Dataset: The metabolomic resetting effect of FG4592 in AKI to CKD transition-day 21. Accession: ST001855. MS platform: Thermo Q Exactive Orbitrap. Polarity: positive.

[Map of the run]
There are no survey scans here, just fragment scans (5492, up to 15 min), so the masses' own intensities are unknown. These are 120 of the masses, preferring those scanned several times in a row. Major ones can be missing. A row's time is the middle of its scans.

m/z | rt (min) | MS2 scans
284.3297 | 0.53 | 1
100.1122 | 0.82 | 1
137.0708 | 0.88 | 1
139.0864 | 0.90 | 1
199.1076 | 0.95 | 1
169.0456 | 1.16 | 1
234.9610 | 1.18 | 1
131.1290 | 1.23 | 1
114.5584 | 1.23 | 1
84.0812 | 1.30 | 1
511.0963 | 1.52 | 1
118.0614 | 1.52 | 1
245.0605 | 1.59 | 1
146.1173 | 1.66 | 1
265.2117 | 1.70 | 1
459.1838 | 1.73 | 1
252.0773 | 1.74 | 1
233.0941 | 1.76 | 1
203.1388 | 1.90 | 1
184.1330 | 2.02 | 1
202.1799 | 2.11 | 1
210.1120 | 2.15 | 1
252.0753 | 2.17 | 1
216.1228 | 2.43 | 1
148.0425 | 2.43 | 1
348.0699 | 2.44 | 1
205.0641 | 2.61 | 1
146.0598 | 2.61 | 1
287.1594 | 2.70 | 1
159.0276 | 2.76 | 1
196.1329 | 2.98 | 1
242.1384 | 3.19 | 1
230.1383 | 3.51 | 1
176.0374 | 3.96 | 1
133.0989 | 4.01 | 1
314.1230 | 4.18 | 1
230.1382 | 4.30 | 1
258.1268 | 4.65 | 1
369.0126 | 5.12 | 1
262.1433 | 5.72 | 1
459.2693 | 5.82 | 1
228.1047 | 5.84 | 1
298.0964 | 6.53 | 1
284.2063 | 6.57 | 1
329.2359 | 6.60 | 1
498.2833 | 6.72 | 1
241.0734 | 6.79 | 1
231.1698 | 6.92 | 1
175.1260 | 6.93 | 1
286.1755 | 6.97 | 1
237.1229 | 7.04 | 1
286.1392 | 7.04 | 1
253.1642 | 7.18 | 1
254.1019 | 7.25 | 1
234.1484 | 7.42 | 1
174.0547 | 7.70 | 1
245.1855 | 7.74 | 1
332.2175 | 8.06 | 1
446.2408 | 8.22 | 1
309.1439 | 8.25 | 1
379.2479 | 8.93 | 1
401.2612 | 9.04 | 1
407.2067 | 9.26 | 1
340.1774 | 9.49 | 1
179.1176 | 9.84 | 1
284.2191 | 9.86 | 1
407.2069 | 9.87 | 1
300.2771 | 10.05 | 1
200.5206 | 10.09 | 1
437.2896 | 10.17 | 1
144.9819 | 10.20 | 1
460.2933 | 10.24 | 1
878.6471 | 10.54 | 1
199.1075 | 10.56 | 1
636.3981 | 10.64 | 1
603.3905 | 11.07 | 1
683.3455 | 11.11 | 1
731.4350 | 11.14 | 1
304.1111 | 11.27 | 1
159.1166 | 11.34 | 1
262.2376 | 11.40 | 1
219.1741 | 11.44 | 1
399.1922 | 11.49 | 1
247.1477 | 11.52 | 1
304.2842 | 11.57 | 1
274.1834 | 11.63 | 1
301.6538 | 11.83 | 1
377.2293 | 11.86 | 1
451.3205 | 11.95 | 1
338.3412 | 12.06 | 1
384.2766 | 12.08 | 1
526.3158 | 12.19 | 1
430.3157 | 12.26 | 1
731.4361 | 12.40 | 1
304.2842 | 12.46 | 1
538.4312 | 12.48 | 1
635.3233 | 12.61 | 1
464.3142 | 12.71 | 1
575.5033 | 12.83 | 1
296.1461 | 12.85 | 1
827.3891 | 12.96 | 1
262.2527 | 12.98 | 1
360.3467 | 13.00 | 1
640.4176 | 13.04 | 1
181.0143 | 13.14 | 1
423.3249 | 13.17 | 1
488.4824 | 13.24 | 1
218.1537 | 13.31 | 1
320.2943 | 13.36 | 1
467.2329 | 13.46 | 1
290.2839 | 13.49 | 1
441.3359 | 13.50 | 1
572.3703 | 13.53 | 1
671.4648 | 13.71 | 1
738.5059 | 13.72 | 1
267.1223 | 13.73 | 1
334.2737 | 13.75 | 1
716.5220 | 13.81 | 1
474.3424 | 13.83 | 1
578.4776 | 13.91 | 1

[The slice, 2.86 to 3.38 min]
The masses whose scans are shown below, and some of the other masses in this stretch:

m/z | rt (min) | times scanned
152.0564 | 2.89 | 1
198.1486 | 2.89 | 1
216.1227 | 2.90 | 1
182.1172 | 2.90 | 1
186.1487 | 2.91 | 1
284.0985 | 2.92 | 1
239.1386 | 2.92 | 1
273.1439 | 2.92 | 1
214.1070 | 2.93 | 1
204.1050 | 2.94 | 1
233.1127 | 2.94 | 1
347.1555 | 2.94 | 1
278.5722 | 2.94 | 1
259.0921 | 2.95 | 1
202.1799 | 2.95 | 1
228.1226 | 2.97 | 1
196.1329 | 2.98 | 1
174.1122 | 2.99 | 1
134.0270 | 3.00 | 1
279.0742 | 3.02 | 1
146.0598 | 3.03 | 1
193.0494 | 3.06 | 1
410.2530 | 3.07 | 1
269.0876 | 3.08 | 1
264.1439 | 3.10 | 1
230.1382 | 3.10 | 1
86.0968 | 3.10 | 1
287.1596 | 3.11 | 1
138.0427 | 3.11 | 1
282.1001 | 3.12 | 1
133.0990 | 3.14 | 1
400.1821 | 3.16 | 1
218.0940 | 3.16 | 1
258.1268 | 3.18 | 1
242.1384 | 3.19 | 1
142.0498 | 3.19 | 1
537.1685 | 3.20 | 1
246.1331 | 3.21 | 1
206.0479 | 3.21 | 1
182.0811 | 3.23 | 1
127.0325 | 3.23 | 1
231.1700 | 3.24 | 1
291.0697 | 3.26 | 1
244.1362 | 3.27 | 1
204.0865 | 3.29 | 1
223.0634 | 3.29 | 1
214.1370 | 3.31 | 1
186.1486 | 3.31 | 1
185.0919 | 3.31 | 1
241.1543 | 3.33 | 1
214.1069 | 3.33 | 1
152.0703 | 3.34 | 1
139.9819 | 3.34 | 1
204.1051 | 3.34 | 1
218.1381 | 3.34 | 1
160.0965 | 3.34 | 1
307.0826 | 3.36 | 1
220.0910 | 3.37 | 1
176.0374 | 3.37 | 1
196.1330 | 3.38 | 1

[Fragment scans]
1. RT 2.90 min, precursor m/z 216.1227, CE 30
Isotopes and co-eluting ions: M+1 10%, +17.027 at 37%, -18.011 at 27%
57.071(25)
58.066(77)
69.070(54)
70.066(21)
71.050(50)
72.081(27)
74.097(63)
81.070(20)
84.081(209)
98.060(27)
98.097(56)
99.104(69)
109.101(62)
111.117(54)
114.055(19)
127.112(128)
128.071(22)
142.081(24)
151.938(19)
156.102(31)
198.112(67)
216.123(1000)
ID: C10H18NO4+; most likely C10H17NO4 as [M+H]+. No structure assigned. Confidence 0.84.
Peaks:
m/z 57.071 C4H9+
m/z 58.066 C3H8N+
m/z 69.070 C5H9+
m/z 70.066 C4H8N+
m/z 71.050 C4H7O+
m/z 72.081 C4H10N+
m/z 74.097 C4H12N+
m/z 81.070 C6H9+
m/z 84.081 C5H10N+
m/z 98.060 C5H8NO+
m/z 98.097 C6H12N+
m/z 109.101 C8H13+
m/z 111.117 C8H15+
m/z 114.055 C5H8NO2+
m/z 127.112 C8H15O+
m/z 128.071 C6H10NO2+
m/z 156.102 C8H14NO2+
m/z 198.112 C10H16NO3+
m/z 216.123 C10H18NO4+ (precursor)

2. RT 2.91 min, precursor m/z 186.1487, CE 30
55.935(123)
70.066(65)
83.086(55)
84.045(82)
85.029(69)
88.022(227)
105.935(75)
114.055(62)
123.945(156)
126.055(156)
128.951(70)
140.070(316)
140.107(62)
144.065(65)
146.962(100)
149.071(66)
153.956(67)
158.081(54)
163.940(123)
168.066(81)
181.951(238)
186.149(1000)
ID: Tentative composition C10H20NO2+. The spectrum may be mixed.

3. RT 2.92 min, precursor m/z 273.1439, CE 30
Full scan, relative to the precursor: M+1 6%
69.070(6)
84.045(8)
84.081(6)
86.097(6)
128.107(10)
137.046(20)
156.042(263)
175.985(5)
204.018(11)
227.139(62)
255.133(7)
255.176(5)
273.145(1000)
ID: Precursor loses CH2O2 to 227.139. Small ions: 137.046 C5H5N4O+. No confident formula. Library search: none.

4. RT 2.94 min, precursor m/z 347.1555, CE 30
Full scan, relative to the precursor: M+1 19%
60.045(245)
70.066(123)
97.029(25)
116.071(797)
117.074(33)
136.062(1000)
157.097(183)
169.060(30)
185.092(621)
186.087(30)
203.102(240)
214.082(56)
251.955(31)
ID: Tentative composition C13H23N4O7+. Confidence 0.51.
Peaks:
m/z 60.045 C2H6NO+
m/z 70.066 C4H8N+
m/z 116.071 C5H10NO2+
m/z 136.062 C4H10NO4+
m/z 157.097 C7H13N2O2+
m/z 185.092 C8H13N2O3+
m/z 203.102 C8H15N2O4+

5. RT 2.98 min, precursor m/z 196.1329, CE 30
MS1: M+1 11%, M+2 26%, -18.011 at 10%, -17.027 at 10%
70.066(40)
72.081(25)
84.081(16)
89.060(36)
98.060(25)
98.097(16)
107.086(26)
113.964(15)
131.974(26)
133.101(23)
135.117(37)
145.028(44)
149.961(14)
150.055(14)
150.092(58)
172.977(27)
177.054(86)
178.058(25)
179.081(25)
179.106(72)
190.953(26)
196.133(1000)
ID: Ion formula C11H18NO2+; adduct and structure open.

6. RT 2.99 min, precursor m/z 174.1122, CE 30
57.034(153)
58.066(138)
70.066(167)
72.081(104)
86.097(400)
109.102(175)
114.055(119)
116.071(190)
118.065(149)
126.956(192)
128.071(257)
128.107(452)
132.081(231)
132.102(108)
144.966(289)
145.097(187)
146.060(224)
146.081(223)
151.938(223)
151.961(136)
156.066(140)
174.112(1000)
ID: Ion formula C8H16NO3+; adduct and structure open. Confidence 0.98.
Chance of each structure for C8H15NO3 [M+H]+:
N-Acetyl-allo-isoleucine, CCC(C)C(NC(C)=O)C(=O)O 7%
N-acetyl-d-norleucine, CCCCC(NC(C)=O)C(=O)O 4%
other 89%
Peaks:
m/z 57.034 C3H5O+
m/z 58.066 C3H8N+
m/z 70.066 C4H8N+
m/z 72.081 C4H10N+
m/z 86.097 C5H12N+
m/z 114.055 C5H8NO2+
m/z 116.071 C5H10NO2+
m/z 128.071 C6H10NO2+
m/z 128.107 C7H14NO+
m/z 132.102 C6H14NO2+
m/z 146.081 C6H12NO3+
m/z 174.112 C8H16NO3+ (precursor)

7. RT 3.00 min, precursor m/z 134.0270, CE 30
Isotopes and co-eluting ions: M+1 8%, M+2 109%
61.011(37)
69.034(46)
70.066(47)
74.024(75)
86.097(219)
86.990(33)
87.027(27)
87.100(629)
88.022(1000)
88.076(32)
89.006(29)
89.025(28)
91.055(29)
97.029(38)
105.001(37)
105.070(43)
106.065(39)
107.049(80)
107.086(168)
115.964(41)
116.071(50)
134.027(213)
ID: C4H8NO2S+; most likely C4H7NO2S as [M+H]+. No structure assigned.

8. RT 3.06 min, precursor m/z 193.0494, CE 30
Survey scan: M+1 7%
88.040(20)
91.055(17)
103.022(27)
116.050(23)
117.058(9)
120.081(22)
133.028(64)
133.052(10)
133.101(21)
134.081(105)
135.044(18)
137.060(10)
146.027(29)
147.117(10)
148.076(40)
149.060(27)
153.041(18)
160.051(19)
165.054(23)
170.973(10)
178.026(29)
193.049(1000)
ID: Precursor loses CO to 165.054, CO2 to 149.060, C2H4O2 to 133.028. Small ions: 116.050 C8H6N+, 91.055 C7H7+, 88.040 C3H6NO2+. No confident formula. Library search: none.

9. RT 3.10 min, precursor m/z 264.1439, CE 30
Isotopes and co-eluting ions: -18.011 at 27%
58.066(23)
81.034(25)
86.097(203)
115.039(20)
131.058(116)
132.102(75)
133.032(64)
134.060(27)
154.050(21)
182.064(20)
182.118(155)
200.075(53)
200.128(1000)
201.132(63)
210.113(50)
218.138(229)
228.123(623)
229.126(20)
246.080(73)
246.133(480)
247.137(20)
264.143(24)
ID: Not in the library, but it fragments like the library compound (CC(C)CC(NC(C=O)C(O)C(O)C(O)CO)C(=O)O) offset by -30.0106 = -CH2O. Ion C11H22NO6+, neutral C11H21NO6. The formula is firmer than the structure.
Peaks:
m/z 86.097 C5H12N+
m/z 132.102 C6H14NO2+
m/z 182.118 C10H16NO2+
m/z 200.128 C10H18NO3+
m/z 210.113 C11H16NO3+
m/z 218.138 C10H20NO4+
m/z 228.123 C11H18NO4+
m/z 246.133 C11H20NO5+
m/z 264.143 C11H22NO6+ (precursor)

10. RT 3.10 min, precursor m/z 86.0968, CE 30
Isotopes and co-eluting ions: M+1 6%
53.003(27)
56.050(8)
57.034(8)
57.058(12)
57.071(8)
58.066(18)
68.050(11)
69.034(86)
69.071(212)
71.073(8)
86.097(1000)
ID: Ion formula C5H12N+; adduct and structure open. Confidence 1.00.
Peaks:
m/z 58.066 C3H8N+
m/z 69.071 C5H9+
m/z 86.097 C5H12N+ (precursor)

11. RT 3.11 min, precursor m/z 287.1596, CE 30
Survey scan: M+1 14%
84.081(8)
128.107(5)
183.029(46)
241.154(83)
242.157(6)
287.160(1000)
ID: Tentative composition C13H23N2O5+. Confidence 0.71.
Peaks:
m/z 84.081 C5H10N+
m/z 128.107 C7H14NO+
m/z 241.154 C12H21N2O3+
m/z 287.160 C13H23N2O5+ (precursor)

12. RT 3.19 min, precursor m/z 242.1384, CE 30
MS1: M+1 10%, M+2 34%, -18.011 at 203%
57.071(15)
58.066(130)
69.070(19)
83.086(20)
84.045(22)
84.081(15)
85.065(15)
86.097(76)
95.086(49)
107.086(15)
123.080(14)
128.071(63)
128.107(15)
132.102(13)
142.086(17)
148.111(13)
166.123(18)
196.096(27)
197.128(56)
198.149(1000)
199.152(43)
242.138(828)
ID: Ion formula C12H20NO4+; adduct and structure open. Confidence 0.99.
Peaks:
m/z 58.066 C3H8N+
m/z 86.097 C5H12N+
m/z 95.086 C7H11+
m/z 128.071 C6H10NO2+
m/z 198.149 C11H20NO2+
m/z 242.138 C12H20NO4+ (precursor)

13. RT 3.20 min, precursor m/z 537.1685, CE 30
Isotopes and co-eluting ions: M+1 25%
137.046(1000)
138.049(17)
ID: Tentative composition C20H25N8O10+. Confidence 0.80.

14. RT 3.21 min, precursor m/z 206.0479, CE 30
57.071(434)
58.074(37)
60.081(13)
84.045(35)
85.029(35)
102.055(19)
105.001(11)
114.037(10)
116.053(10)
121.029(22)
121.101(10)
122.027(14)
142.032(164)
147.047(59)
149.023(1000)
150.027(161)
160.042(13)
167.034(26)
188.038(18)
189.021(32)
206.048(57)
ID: Tentative composition C7H12NO4S+. The call may need more than this one scan. Much of the strong signal is not assigned to this ion. The spectrum may be mixed.

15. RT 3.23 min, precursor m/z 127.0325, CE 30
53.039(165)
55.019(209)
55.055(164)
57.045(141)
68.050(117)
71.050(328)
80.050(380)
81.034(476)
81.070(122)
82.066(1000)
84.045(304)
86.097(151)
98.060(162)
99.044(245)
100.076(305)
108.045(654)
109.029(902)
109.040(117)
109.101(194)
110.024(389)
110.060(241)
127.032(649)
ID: Small ions: 80.050 C5H6N+, 68.050 C4H6N+. No confident formula. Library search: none. The spectrum may be mixed.

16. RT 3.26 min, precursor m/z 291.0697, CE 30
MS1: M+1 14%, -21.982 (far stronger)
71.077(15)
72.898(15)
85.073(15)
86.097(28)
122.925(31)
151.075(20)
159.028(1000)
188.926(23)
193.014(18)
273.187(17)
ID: Tentatively Inosine, O=c1nc[nH]c2c1ncn2C1OC(CO)C(O)C1O (C10H12N4O5, [M+Na]+). Confidence 0.53.
Chance of each structure for C10H12N4O5 [M+Na]+:
Inosine, O=c1nc[nH]c2c1ncn2C1OC(CO)C(O)C1O 53%
other 47%
Peaks:
m/z 159.028 C5H4N4NaO+

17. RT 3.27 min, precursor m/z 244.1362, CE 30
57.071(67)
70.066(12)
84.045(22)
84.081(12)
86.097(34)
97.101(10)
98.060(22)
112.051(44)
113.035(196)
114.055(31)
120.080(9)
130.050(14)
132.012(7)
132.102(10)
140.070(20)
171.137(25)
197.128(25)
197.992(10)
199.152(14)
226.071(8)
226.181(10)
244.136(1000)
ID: Small ions: 114.055 C5H8NO2+, 98.060 C5H8NO+, 97.101 C7H13+, 86.097 C5H12N+, 84.081 C5H10N+, 84.045 C4H6NO+, 70.066 C4H8N+. No confident formula. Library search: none.

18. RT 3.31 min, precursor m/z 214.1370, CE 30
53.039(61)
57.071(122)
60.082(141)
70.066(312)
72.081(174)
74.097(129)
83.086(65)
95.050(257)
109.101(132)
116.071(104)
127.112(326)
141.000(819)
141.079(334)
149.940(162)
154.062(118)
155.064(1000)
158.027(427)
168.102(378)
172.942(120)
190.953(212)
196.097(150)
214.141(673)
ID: Precursor loses C3H9N to 155.064. Small ions: 109.101 C8H13+, 83.086 C6H11+, 74.097 C4H12N+, 72.081 C4H10N+, 70.066 C4H8N+, 57.071 C4H9+, 53.039 C4H5+. No confident formula. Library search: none. The spectrum may be mixed.

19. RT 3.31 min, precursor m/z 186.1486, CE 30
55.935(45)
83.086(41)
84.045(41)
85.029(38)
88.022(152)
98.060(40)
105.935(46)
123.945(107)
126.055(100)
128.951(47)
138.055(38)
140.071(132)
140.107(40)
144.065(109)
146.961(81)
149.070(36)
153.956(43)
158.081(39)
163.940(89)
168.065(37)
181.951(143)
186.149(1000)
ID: Tentative composition C10H20NO2+. The spectrum may be mixed.

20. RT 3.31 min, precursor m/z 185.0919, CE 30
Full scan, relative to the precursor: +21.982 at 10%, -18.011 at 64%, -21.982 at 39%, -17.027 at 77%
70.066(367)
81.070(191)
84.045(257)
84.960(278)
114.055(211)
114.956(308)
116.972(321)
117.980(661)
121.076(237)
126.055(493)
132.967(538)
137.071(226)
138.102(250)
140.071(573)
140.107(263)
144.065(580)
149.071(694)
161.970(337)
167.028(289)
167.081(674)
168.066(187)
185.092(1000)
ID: Ion formula C8H13N2O3+; adduct and structure open. Confidence 0.99.
Peaks:
m/z 70.066 C4H8N+
m/z 81.070 C6H9+
m/z 84.045 C4H6NO+
m/z 114.055 C5H8NO2+
m/z 121.076 C7H9N2+
m/z 126.055 C6H8NO2+
m/z 137.071 C7H9N2O+
m/z 140.071 C7H10NO2+
m/z 144.065 C6H10NO3+
m/z 149.071 C8H9N2O+
m/z 167.081 C8H11N2O2+
m/z 168.066 C8H10NO3+
m/z 185.092 C8H13N2O3+ (precursor)

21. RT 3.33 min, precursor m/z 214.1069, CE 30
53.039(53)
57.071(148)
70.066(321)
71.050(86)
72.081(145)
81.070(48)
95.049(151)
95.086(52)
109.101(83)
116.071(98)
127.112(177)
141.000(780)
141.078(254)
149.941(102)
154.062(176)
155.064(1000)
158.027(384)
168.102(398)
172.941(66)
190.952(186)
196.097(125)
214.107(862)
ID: C10H16NO4+; most likely C10H15NO4 as [M+H]+. No structure assigned. The spectrum may be mixed.

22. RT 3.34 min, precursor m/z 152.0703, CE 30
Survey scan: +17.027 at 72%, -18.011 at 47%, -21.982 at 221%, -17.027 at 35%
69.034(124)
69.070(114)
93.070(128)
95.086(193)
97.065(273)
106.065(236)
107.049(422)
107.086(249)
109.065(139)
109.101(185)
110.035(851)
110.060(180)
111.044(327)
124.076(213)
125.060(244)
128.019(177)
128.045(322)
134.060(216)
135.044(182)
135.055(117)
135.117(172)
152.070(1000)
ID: Ion formula C8H10NO2+; adduct and structure open. Confidence 0.99.
Peaks:
m/z 69.034 C4H5O+
m/z 69.070 C5H9+
m/z 93.070 C7H9+
m/z 97.065 C6H9O+
m/z 106.065 C7H8N+
m/z 107.049 C7H7O+
m/z 109.065 C7H9O+
m/z 110.060 C6H8NO+
m/z 111.044 C6H7O2+
m/z 124.076 C7H10NO+
m/z 125.060 C7H9O2+
m/z 134.060 C8H8NO+
m/z 135.044 C8H7O2+
m/z 152.070 C8H10NO2+ (precursor)

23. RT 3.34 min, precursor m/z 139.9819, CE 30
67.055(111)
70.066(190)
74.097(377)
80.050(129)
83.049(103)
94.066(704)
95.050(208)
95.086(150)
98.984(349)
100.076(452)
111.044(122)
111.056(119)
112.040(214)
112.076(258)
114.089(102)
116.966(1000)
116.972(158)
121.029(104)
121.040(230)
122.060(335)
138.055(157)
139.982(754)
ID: No confident formula. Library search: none. The spectrum may be mixed.

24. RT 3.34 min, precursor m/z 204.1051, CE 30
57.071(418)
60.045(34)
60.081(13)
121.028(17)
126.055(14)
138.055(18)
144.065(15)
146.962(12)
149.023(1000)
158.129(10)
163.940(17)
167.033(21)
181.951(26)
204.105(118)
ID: Tentative composition C9H18NO2S+. The call may need more than this one scan. Much of the strong signal is not assigned to this ion. The spectrum may be mixed.

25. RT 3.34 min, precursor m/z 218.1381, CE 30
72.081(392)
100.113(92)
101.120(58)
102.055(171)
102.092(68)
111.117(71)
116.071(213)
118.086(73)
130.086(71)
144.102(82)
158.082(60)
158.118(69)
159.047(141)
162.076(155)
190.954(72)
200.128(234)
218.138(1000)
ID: Ion formula C10H20NO4+; adduct and structure open. Confidence 0.98. Class: Carboxylic acids and derivatives.
Peaks:
m/z 72.081 C4H10N+
m/z 100.113 C6H14N+
m/z 102.055 C4H8NO2+
m/z 102.092 C5H12NO+
m/z 111.117 C8H15+
m/z 116.071 C5H10NO2+
m/z 118.086 C5H12NO2+
m/z 130.086 C6H12NO2+
m/z 144.102 C7H14NO2+
m/z 158.082 C7H12NO3+
m/z 158.118 C8H16NO2+
m/z 162.076 C6H12NO4+
m/z 200.128 C10H18NO3+
m/z 218.138 C10H20NO4+ (precursor)

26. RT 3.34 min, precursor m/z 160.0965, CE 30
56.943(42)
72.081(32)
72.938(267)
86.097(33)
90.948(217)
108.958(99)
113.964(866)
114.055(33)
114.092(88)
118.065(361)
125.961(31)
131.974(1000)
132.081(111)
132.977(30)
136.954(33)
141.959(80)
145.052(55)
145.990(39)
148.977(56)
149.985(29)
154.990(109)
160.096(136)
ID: Tentative composition C7H14NO3+. Much of the strong signal is not assigned to this ion. The spectrum may be mixed.

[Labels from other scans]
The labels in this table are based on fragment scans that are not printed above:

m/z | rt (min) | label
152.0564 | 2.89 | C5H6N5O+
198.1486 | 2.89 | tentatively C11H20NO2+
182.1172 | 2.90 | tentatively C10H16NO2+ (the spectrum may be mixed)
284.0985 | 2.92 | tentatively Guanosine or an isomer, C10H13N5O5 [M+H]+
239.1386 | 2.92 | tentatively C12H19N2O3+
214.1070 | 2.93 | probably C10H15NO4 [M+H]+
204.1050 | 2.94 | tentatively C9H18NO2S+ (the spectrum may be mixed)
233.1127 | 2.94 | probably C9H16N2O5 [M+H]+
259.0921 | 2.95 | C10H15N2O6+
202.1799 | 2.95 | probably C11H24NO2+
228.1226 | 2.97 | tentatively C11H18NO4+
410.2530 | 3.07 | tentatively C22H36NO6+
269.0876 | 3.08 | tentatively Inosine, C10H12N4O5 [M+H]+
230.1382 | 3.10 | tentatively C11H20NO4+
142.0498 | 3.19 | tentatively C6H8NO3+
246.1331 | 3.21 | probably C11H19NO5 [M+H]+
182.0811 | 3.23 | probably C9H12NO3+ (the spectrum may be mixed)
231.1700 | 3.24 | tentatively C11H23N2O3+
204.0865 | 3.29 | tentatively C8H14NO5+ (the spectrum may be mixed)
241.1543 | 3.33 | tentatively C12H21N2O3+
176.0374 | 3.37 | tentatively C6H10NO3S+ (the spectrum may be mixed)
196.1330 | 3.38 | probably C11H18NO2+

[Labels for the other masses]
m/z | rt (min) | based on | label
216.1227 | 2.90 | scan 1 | probably C10H17NO4 [M+H]+
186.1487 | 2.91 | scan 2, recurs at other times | tentatively C10H20NO2+ (the spectrum may be mixed) (perhaps background, or a peak's tail)
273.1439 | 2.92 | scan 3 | unknown
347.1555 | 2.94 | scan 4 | tentatively C13H23N4O7+
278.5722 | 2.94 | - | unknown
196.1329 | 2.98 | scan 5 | probably C11H18NO2+
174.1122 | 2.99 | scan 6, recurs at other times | C8H16NO3+ (perhaps background, or a peak's tail)
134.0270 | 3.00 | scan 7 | probably C4H7NO2S [M+H]+
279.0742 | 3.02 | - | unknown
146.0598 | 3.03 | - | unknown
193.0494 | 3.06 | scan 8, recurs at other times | unknown (perhaps background, or a peak's tail)
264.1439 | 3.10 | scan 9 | C11H22NO6+
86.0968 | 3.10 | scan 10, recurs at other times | C5H12N+ (perhaps background, or a peak's tail)
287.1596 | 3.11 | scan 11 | tentatively C13H23N2O5+
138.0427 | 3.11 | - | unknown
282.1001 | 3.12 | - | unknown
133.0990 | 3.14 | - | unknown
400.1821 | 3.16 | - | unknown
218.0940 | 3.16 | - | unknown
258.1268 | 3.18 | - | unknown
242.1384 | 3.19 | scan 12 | C12H20NO4+
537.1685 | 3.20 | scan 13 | tentatively C20H25N8O10+
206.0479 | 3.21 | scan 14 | tentatively C7H12NO4S+ (the spectrum may be mixed)
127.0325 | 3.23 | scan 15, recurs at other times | unknown (perhaps background, or a peak's tail)
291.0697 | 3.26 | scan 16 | tentatively Inosine, C10H12N4O5 [M+Na]+
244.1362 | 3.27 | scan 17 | unknown
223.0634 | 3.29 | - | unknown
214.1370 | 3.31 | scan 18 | unknown
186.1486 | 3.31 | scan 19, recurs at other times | tentatively C10H20NO2+ (the spectrum may be mixed) (perhaps background, or a peak's tail)
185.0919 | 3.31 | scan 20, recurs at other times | C8H13N2O3+ (perhaps background, or a peak's tail)
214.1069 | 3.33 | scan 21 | probably C10H15NO4 [M+H]+ (the spectrum may be mixed)
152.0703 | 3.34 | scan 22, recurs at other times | C8H10NO2+ (perhaps background, or a peak's tail)
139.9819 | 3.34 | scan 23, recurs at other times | unknown (perhaps background, or a peak's tail)
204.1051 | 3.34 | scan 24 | tentatively C9H18NO2S+ (the spectrum may be mixed)
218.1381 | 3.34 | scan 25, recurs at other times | C10H20NO4+ (perhaps background, or a peak's tail)
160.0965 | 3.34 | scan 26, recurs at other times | tentatively C7H14NO3+ (the spectrum may be mixed) (perhaps background, or a peak's tail)
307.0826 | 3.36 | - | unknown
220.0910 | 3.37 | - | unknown